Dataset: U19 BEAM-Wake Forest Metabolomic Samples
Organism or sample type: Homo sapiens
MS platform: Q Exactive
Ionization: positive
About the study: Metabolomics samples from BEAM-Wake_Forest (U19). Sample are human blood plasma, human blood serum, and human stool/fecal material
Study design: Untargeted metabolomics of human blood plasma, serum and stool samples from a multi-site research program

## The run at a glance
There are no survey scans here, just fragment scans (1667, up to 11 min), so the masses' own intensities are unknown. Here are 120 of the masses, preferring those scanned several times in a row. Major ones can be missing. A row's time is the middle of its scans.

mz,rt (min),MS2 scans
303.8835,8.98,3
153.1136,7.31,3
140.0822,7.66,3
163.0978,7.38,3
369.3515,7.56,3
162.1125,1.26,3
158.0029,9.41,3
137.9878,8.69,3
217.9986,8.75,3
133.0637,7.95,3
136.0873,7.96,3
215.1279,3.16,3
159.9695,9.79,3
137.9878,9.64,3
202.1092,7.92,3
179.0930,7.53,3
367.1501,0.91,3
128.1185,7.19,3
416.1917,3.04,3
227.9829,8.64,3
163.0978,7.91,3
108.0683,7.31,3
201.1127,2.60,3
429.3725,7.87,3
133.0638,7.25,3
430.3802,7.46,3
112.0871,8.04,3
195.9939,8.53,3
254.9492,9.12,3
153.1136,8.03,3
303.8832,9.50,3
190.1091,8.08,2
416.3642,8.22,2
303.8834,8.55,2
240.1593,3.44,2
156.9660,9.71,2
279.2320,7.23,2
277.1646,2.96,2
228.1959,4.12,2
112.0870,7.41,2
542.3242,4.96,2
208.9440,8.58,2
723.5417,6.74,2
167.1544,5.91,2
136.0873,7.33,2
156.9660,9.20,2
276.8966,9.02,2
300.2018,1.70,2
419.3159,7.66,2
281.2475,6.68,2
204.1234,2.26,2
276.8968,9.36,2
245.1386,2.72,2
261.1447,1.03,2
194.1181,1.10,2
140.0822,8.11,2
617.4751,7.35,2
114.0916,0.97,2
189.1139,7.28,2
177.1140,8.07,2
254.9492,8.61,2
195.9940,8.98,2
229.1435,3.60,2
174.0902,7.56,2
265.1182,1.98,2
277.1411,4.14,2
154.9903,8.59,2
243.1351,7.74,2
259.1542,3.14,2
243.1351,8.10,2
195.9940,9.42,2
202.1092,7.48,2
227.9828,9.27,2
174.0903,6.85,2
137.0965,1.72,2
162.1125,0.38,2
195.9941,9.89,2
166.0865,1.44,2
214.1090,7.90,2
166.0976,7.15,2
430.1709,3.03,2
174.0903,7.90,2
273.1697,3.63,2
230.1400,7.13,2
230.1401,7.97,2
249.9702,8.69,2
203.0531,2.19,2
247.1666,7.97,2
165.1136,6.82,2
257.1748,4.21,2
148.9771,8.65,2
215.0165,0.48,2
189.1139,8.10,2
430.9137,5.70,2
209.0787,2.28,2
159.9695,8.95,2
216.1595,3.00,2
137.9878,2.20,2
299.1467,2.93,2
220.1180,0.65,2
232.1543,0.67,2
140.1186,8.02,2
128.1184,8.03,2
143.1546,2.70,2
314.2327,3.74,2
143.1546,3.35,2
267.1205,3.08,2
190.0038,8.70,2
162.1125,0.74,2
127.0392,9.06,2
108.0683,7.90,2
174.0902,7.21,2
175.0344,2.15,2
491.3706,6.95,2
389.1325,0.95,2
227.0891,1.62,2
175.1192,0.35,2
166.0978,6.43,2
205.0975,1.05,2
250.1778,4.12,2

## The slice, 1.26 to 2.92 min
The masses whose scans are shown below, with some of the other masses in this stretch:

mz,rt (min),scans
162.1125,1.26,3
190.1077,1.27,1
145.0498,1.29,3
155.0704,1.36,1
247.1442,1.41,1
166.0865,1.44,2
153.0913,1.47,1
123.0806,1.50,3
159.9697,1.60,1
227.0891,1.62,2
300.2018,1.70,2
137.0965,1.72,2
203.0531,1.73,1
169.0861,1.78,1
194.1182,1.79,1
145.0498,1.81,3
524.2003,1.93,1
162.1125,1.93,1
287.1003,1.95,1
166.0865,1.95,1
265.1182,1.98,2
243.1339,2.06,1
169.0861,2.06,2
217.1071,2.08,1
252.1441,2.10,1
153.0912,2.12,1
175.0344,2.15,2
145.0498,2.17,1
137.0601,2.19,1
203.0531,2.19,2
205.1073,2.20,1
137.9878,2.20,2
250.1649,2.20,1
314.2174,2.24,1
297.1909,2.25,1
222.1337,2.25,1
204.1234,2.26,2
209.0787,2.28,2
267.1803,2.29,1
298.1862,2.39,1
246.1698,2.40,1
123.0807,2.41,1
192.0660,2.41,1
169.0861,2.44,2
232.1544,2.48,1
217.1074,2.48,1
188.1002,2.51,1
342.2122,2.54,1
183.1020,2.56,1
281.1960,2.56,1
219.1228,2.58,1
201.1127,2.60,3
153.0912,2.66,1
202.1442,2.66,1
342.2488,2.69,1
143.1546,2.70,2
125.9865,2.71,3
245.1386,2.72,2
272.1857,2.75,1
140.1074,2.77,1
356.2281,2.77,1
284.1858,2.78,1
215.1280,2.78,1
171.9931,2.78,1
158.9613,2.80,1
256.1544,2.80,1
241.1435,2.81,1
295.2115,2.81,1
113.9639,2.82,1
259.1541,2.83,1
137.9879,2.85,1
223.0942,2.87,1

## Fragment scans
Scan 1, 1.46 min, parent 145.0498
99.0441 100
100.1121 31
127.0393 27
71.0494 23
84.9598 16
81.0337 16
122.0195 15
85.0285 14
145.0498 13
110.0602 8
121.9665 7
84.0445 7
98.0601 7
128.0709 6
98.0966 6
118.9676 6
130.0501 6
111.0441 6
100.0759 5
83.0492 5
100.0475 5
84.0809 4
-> Composition C6H9O4+; not identified further. Estimated probability 1.00.
Assigned peaks: 71.0494 C4H7O+ (loss of C2H2O3); 81.0337 C5H5O+ (loss of CH2O2 + H2O); 83.0492 C5H7O+ (loss of CH2O3); 85.0285 C4H5O2+ (loss of C2H4O2); 99.0441 C5H7O2+ (loss of CH2O2); 127.0393 C6H7O3+ (loss of H2O); 145.0498 precursor

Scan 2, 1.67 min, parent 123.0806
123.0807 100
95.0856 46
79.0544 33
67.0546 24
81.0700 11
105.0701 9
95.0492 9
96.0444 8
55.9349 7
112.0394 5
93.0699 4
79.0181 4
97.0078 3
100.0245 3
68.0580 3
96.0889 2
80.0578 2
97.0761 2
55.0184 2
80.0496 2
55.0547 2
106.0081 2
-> Composition C8H11O+; not identified further. Estimated probability 1.00.
Assigned peaks: 55.0184 C3H3O+ (loss of C5H8); 55.0547 C4H7+ (loss of C4H4O); 67.0546 C5H7+ (loss of C3H4O); 79.0181 C5H3O+ (loss of C3H8); 79.0544 C6H7+ (loss of C2H4O); 81.0700 C6H9+ (loss of C2H2O); 93.0699 C7H9+ (loss of CH2O); 95.0492 C6H7O+ (loss of C2H4); 95.0856 C7H11+ (loss of CO); 105.0701 C8H9+ (loss of H2O); 123.0807 precursor

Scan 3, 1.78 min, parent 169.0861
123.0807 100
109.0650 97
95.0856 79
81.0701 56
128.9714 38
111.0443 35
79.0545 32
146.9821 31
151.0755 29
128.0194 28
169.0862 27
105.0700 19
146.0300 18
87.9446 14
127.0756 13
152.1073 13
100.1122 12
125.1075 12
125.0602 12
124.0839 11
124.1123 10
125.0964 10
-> Composition C9H13O3+; not identified further. Estimated probability 1.00.
Assigned peaks: 79.0545 C6H7+ (loss of C3H6O3); 81.0701 C6H9+ (loss of C3H4O3); 95.0856 C7H11+ (loss of C2H2O3); 105.0700 C8H9+ (loss of CH2O2 + H2O); 109.0650 C7H9O+ (loss of C2H4O2); 111.0443 C6H7O2+ (loss of C3H6O); 123.0807 C8H11O+ (loss of CH2O2); 125.0602 C7H9O2+ (loss of C2H4O); 125.0964 C8H13O+ (loss of CO2); 127.0756 C7H11O2+ (loss of C2H2O); 151.0755 C9H11O2+ (loss of H2O); 169.0862 precursor

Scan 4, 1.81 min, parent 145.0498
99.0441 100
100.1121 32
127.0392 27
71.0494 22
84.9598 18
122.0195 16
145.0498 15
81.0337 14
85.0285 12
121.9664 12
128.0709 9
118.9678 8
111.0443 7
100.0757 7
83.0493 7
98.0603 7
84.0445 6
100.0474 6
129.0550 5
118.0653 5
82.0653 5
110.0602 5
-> Composition C6H9O4+; not identified further. Estimated probability 1.00.
Assigned peaks: 71.0494 C4H7O+ (loss of C2H2O3); 81.0337 C5H5O+ (loss of CH2O2 + H2O); 83.0493 C5H7O+ (loss of CH2O3); 85.0285 C4H5O2+ (loss of C2H4O2); 99.0441 C5H7O2+ (loss of CH2O2); 127.0392 C6H7O3+ (loss of H2O); 145.0498 precursor

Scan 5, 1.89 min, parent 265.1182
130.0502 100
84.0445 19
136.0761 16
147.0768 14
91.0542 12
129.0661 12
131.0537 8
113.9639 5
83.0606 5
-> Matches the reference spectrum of Phenylacetylglutamine. Formula C13H16N2O4, ion [M+H]+, structure C(O)(Cc1ccccc1)=NC(CCC(=N)O)C(=O)O.
Assigned peaks: 83.0606 C4H7N2+; 84.0445 C4H6NO+; 91.0542 C7H7+ benzyl/tropylium; 129.0661 C5H9N2O2+; 130.0502 C5H8NO3+ (piece *C(CCC(=N)O)C(=O)O); 136.0761 C8H10NO+ (piece *N=C(O)Cc1ccccc1); 147.0768 C5H11N2O3+

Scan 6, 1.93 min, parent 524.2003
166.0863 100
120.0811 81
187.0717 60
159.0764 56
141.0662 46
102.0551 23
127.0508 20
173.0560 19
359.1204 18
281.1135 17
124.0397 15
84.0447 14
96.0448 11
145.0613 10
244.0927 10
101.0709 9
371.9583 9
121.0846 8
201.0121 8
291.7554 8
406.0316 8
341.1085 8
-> C22H30N5O10+; most likely C22H29N5O10 as [M+H]+. No structure assigned. Estimated probability 0.96. Class: Polypeptides.
Assigned peaks: 84.0447 C4H6NO+; 96.0448 C5H6NO+; 101.0709 C4H9N2O+; 102.0551 C4H8NO2+; 120.0811 C8H10N+; 124.0397 C6H6NO2+; 127.0508 C5H7N2O2+; 141.0662 C6H9N2O2+; 145.0613 C5H9N2O3+; 159.0764 C6H11N2O3+; 166.0863 C9H12NO2+; 173.0560 C6H9N2O4+; 187.0717 C7H11N2O4+; 244.0927 C9H14N3O5+; 281.1135 C13H17N2O5+; 359.1204 C13H19N4O8+

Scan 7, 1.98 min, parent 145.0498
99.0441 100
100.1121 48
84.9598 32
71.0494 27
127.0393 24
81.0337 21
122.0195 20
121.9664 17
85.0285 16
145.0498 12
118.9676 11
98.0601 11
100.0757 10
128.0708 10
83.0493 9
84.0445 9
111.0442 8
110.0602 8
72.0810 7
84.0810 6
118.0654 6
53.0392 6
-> Composition C6H9O4+; not identified further. Estimated probability 1.00.
Assigned peaks: 53.0392 C4H5+ (loss of C2H4O4); 71.0494 C4H7O+ (loss of C2H2O3); 81.0337 C5H5O+ (loss of CH2O2 + H2O); 83.0493 C5H7O+ (loss of CH2O3); 85.0285 C4H5O2+ (loss of C2H4O2); 99.0441 C5H7O2+ (loss of CH2O2); 127.0393 C6H7O3+ (loss of H2O); 145.0498 precursor

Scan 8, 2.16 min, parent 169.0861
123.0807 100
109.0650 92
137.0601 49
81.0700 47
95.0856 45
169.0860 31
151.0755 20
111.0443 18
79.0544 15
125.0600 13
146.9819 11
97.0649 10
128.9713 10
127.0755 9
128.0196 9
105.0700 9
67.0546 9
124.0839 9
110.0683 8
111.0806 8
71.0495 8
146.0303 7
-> Composition C9H13O3+; not identified further. Estimated probability 1.00.
Assigned peaks: 67.0546 C5H7+; 71.0495 C4H7O+ (loss of C5H6O2); 79.0544 C6H7+ (loss of C3H6O3); 81.0700 C6H9+ (loss of C3H4O3); 95.0856 C7H11+ (loss of C2H2O3); 97.0649 C6H9O+ (loss of C3H4O2); 105.0700 C8H9+ (loss of CH2O2 + H2O); 109.0650 C7H9O+ (loss of C2H4O2); 111.0443 C6H7O2+ (loss of C3H6O); 111.0806 C7H11O+ (loss of C2H2O2); 123.0807 C8H11O+ (loss of CH2O2); 125.0600 C7H9O2+ (loss of C2H4O); 127.0755 C7H11O2+ (loss of C2H2O); 137.0601 C8H9O2+ (loss of CH4O); 151.0755 C9H11O2+ (loss of H2O); 169.0860 precursor

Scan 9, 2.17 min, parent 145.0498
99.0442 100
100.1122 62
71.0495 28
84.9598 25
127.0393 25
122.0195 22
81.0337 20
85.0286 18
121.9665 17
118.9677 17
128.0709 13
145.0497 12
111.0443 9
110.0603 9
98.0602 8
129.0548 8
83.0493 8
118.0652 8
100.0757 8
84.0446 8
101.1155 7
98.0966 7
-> Composition C6H9O4+; not identified further. Estimated probability 1.00.
Assigned peaks: 71.0495 C4H7O+ (loss of C2H2O3); 81.0337 C5H5O+ (loss of CH2O2 + H2O); 83.0493 C5H7O+ (loss of CH2O3); 85.0286 C4H5O2+ (loss of C2H4O2); 99.0442 C5H7O2+ (loss of CH2O2); 127.0393 C6H7O3+ (loss of H2O); 145.0497 precursor

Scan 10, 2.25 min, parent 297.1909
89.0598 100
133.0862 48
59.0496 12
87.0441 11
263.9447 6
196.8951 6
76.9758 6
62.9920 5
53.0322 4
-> C13H29O7+; most likely C13H28O7 as [M+H]+. No structure assigned. Estimated probability 0.97.
Assigned peaks: 59.0496 C3H7O+; 87.0441 C4H7O2+; 89.0598 C4H9O2+; 133.0862 C6H13O3+
Chance of each structure for C13H28O7 [M+H]+: 19% hexaethylene glycol monomethyl ether, COCCOCCOCCOCCOCCOCCO; 11% CC(CO)OCCOCCOCCOCCOCCO (in silico); 10% OCCCOCCOCCOCCOCCOCCO; 9% CC(O)COCCOCCOCCOCCOCCO; 51% something else

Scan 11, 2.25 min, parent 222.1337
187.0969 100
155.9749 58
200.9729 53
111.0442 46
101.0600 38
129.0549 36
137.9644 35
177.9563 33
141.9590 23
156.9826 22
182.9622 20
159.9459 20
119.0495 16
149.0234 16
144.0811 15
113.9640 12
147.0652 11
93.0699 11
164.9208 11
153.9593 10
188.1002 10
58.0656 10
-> C9H20NO5+; most likely C9H16O5 as [M+NH4]+. No structure assigned. Much of the strong signal is not assigned to this ion.

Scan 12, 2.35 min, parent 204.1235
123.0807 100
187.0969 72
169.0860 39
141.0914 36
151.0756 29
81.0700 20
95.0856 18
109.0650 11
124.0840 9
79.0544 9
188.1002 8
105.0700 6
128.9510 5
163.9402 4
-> C9H18NO4+; most likely C9H14O4 as [M+NH4]+. No structure assigned. Estimated probability 0.97.
Assigned peaks: 79.0544 C6H7+; 81.0700 C6H9+; 95.0856 C7H11+; 105.0700 C8H9+; 109.0650 C7H9O+; 123.0807 C8H11O+; 141.0914 C8H13O2+ (loss of CH5NO2); 151.0756 C9H11O2+ (loss of 2 H2O + NH3); 169.0860 C9H13O3+ (loss of H2O + NH3); 187.0969 C9H15O4+ (loss of NH3)

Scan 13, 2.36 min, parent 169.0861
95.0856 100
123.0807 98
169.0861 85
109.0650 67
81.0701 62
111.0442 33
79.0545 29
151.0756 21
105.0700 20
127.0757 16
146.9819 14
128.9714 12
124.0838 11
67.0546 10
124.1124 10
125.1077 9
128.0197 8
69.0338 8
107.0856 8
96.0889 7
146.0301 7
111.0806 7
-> Composition C9H13O3+; not identified further. Estimated probability 1.00.
Assigned peaks: 67.0546 C5H7+; 69.0338 C4H5O+; 79.0545 C6H7+ (loss of C3H6O3); 81.0701 C6H9+ (loss of C3H4O3); 95.0856 C7H11+ (loss of C2H2O3); 105.0700 C8H9+ (loss of CH2O2 + H2O); 107.0856 C8H11+ (loss of CH2O3); 109.0650 C7H9O+ (loss of C2H4O2); 111.0442 C6H7O2+ (loss of C3H6O); 111.0806 C7H11O+ (loss of C2H2O2); 123.0807 C8H11O+ (loss of CH2O2); 127.0757 C7H11O2+ (loss of C2H2O); 151.0756 C9H11O2+ (loss of H2O); 169.0861 precursor

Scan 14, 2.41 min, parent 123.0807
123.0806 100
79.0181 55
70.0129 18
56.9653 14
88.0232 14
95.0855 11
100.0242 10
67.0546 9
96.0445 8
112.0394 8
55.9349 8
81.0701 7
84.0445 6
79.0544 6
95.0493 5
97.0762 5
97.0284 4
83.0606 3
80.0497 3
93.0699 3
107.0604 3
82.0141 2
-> C8H11O+; most likely C8H10O as [M+H]+. No structure assigned. Estimated probability 0.96.
Assigned peaks: 67.0546 C5H7+ (loss of C3H4O); 79.0181 C5H3O+ (loss of C3H8); 79.0544 C6H7+ (loss of C2H4O); 81.0701 C6H9+ (loss of C2H2O); 93.0699 C7H9+ (loss of CH2O); 95.0493 C6H7O+ (loss of C2H4); 95.0855 C7H11+ (loss of CO); 123.0806 precursor

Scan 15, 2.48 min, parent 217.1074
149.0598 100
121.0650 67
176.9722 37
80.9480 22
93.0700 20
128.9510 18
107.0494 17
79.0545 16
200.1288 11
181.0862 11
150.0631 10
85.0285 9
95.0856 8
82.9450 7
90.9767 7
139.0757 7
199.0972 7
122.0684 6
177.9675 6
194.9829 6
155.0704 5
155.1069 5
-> C10H17O5+; most likely C10H16O5 as [M+H]+. No structure assigned. Estimated probability 0.91.
Assigned peaks: 79.0545 C6H7+; 85.0285 C4H5O2+; 93.0700 C7H9+; 95.0856 C7H11+; 107.0494 C7H7O+; 121.0650 C8H9O+; 139.0757 C8H11O2+ (loss of C2H6O3); 149.0598 C9H9O2+; 155.0704 C8H11O3+ (loss of C2H6O2); 155.1069 C9H15O2+ (loss of CH2O3); 181.0862 C10H13O3+ (loss of 2 H2O); 199.0972 C10H15O4+ (loss of H2O)
Chance of each structure for C10H16O5 [M+H]+: 12% COC1=CC(=O)OC(C(O)CC(C)O)C1 (in silico); 88% something else

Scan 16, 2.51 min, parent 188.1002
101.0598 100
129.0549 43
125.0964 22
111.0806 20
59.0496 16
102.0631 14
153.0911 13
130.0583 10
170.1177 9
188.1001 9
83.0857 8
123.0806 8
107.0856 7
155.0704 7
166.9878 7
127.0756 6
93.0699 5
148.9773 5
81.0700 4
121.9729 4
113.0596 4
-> Low-mass fragments fit 59.0496 C3H7O+.

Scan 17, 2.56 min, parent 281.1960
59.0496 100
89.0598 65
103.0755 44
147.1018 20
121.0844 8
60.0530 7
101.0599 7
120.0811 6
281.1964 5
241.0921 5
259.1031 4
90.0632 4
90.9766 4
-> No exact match. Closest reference: PPG (5), CC(O)COC(C)COC(C)COC(C)COC(C)CO ([M+H]+ 309.2272), shifted by -28.0313 (-C2H4). Likely C13H28O6, observed as [M+H]+. The link is tentative.
Assigned peaks: 59.0496 C3H7O+; 89.0598 C4H9O2+; 147.1018 C7H15O3+; 281.1964 precursor

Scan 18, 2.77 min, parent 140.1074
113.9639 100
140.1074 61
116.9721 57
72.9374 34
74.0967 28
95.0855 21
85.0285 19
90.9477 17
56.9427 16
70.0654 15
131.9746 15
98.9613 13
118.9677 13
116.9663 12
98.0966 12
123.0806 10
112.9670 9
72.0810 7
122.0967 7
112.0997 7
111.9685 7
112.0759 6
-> Tentative composition C8H14NO+. Much of the strong signal is not assigned to this ion.

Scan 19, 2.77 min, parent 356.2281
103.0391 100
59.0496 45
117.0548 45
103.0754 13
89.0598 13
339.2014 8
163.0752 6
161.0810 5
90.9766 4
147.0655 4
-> [M+NH4]+ of C15H30O8; a weak lead is CCOC(=O)COCCOCCOCCOCCOCCOC or something close to it. Estimated probability 0.51.
Assigned peaks: 59.0496 C3H7O+; 89.0598 C4H9O2+; 103.0391 C4H7O3+; 103.0754 C5H11O2+; 117.0548 C5H9O3+; 147.0655 C6H11O4+; 161.0810 C7H13O4+; 163.0752 C10H11O2+; 339.2014 C15H31O8+ (loss of NH3)
Chance of each structure for C15H30O8 [M+NH4]+: 6% CCOCCOCCOCCOCCOCCOCC(=O)OC; 6% CCOC(=O)COCCOCCOCCOCCOCCOC; 88% something else

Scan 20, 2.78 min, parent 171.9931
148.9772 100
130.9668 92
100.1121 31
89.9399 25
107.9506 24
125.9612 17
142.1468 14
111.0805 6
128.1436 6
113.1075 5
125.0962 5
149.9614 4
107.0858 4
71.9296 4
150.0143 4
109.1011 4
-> Reads as inorganic or metal-containing ion. Estimated probability 0.80.

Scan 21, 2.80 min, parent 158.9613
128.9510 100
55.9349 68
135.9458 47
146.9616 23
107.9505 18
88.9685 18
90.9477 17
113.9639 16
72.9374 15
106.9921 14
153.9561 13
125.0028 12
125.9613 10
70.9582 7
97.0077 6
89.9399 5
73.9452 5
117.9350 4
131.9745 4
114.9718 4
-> Reads as salt cluster ion. Estimated probability 0.80.

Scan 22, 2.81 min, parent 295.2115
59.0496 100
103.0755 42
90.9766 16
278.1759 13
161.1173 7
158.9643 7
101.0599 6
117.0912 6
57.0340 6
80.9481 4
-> C14H31O6+; most likely C14H30O6 as [M+H]+. No structure assigned. Estimated probability 0.99. Class: Organooxygen compounds.
Assigned peaks: 57.0340 C3H5O+; 59.0496 C3H7O+; 101.0599 C5H9O2+; 103.0755 C5H11O2+; 117.0912 C6H13O2+; 161.1173 C8H17O3+

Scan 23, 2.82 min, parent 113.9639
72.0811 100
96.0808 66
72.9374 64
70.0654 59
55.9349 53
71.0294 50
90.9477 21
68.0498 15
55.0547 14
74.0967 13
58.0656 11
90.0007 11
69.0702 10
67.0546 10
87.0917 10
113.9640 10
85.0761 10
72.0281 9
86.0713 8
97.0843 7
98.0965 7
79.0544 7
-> Probably not a sample metabolite as such: iron adduct ion, FeC2H4NO+. A better scan would help confirm this. Estimated probability 0.95.

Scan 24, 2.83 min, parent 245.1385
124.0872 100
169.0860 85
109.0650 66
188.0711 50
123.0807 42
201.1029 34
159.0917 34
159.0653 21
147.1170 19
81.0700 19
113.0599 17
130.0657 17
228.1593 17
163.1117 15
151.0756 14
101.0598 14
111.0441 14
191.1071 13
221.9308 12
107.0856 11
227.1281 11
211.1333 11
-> Tentative composition C12H21O5+. Estimated probability 0.86.
Assigned peaks: 81.0700 C6H9+; 101.0598 C5H9O2+; 107.0856 C8H11+; 109.0650 C7H9O+; 111.0441 C6H7O2+; 113.0599 C6H9O2+; 123.0807 C8H11O+; 147.1170 C11H15+; 151.0756 C9H11O2+; 159.0653 C7H11O4+ (loss of C5H10O); 163.1117 C11H15O+; 169.0860 C9H13O3+ (loss of C3H8O2); 191.1071 C12H15O2+ (loss of 3 H2O); 227.1281 C12H19O4+ (loss of H2O)

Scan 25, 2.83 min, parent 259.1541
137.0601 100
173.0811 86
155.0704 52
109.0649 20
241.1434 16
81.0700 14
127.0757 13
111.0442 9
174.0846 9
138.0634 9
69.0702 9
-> Composition C13H23O5+; not identified further. Estimated probability 0.99.
Assigned peaks: 69.0702 C5H9+; 81.0700 C6H9+; 109.0649 C7H9O+; 111.0442 C6H7O2+; 127.0757 C7H11O2+; 137.0601 C8H9O2+; 155.0704 C8H11O3+; 173.0811 C8H13O4+ (loss of C5H10O); 241.1434 C13H21O4+ (loss of H2O)

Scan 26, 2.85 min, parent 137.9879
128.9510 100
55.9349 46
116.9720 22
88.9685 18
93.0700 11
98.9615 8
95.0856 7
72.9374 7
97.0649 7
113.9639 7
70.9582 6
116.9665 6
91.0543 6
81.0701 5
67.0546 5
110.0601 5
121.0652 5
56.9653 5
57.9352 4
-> Reads as inorganic or metal-containing ion. Estimated probability 0.80.

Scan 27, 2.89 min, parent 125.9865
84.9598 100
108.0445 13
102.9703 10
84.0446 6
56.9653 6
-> Probably not a sample metabolite as such: calcium adduct ion, CaC3H4NO2+. Estimated probability 0.65.

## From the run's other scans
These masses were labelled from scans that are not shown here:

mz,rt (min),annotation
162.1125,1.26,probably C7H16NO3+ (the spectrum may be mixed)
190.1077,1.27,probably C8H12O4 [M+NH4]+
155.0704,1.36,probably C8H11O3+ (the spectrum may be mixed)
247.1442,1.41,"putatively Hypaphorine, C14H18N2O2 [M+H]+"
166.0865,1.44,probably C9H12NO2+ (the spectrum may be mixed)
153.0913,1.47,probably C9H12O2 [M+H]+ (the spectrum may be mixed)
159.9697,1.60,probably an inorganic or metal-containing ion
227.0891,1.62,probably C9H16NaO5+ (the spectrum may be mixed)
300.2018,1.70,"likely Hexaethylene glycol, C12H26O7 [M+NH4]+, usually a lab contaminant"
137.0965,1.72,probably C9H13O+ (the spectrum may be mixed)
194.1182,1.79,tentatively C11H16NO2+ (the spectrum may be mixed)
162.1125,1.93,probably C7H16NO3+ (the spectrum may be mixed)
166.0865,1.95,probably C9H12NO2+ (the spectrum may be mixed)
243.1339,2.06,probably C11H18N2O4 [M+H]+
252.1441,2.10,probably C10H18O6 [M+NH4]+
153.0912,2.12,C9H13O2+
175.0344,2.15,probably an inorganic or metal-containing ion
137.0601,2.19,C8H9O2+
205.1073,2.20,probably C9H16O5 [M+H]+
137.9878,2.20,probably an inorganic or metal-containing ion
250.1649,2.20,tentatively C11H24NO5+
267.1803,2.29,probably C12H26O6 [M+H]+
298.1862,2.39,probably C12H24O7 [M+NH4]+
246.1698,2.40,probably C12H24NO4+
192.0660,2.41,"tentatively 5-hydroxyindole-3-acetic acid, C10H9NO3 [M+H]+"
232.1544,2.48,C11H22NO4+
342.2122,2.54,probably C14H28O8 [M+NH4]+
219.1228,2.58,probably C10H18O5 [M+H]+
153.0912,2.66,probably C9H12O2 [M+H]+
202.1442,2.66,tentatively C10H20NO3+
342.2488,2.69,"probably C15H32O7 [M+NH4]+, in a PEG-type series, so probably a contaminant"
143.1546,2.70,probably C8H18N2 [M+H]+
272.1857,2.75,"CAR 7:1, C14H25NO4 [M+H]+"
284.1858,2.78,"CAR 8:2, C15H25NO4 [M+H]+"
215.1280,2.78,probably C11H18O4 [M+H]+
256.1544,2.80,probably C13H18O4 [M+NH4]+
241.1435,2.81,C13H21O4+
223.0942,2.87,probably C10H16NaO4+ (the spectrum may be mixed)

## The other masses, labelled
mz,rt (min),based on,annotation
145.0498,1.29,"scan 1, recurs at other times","C6H9O4+ (perhaps background, or a peak's tail)"
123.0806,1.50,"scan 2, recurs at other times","C8H11O+ (perhaps background, or a peak's tail)"
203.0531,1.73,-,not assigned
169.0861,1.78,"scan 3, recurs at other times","C9H13O3+ (perhaps background, or a peak's tail)"
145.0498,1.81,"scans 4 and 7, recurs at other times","C6H9O4+ (perhaps background, or a peak's tail)"
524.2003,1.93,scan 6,probably C22H29N5O10 [M+H]+
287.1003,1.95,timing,probably [M+Na]+ of the molecule that gives 265.1182 (putatively Phenylacetylglutamine)
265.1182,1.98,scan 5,"putatively Phenylacetylglutamine, C13H16N2O4 [M+H]+"
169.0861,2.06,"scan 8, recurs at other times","C9H13O3+ (perhaps background, or a peak's tail)"
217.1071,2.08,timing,probably [M+H-H2O]+ of the molecule that gives 252.1441 (C10H18O6)
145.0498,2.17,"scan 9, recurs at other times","C6H9O4+ (perhaps background, or a peak's tail)"
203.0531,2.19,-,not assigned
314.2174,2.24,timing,probably [M+NH4]+ of the molecule that gives 297.1909 (C13H28O7)
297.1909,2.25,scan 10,probably C13H28O7 [M+H]+
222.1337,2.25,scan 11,probably C9H16O5 [M+NH4]+ (the spectrum may be mixed)
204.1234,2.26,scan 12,probably C9H14O4 [M+NH4]+
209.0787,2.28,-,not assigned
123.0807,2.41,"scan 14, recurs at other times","probably C8H10O [M+H]+ (perhaps background, or a peak's tail)"
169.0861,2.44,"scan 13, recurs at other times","C9H13O3+ (perhaps background, or a peak's tail)"
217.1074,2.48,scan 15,probably C10H16O5 [M+H]+
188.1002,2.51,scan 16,not assigned
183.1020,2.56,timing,probably [M+H-2H2O]+ of the molecule that gives 219.1228 (C10H18O5)
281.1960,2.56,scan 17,probably C13H28O6 [M+H]+
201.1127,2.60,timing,probably [M+H-H2O]+ of the molecule that gives 219.1228 (C10H18O5)
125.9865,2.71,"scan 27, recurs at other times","probably a calcium adduct ion (perhaps background, or a peak's tail)"
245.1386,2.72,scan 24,tentatively C12H21O5+
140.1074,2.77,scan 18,tentatively C8H14NO+ (the spectrum may be mixed)
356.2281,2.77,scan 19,"tentatively CCOC(=O)COCCOCCOCCOCCOCCOC or an isomer, C15H30O8 [M+NH4]+, usually a lab contaminant"
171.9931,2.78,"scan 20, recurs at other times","probably an inorganic or metal-containing ion (perhaps background, or a peak's tail)"
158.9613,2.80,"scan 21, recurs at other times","probably a salt cluster ion (perhaps background, or a peak's tail)"
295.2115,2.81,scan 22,probably C14H30O6 [M+H]+
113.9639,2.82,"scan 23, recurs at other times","probably an iron adduct ion (perhaps background, or a peak's tail)"
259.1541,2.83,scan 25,C13H23O5+
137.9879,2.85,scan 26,probably an inorganic or metal-containing ion

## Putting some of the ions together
- At 1.98 min, 2 masses probably come from one molecule, putatively Phenylacetylglutamine (C13H16N2O4): 265.1182 [M+H]+ and 287.1003 [M+Na]+.
- At 2.10 min, 2 masses probably come from one molecule, C10H18O6: 252.1441 [M+NH4]+ and 217.1071 [M+H-H2O]+.
- At 2.25 min, 2 masses probably come from one molecule, C13H28O7: 297.1909 [M+H]+ and 314.2174 [M+NH4]+.
- At 2.58 min, 3 masses probably come from one molecule, C10H18O5: 219.1228 [M+H]+, 201.1127 [M+H-H2O]+ and 183.1020 [M+H-2H2O]+.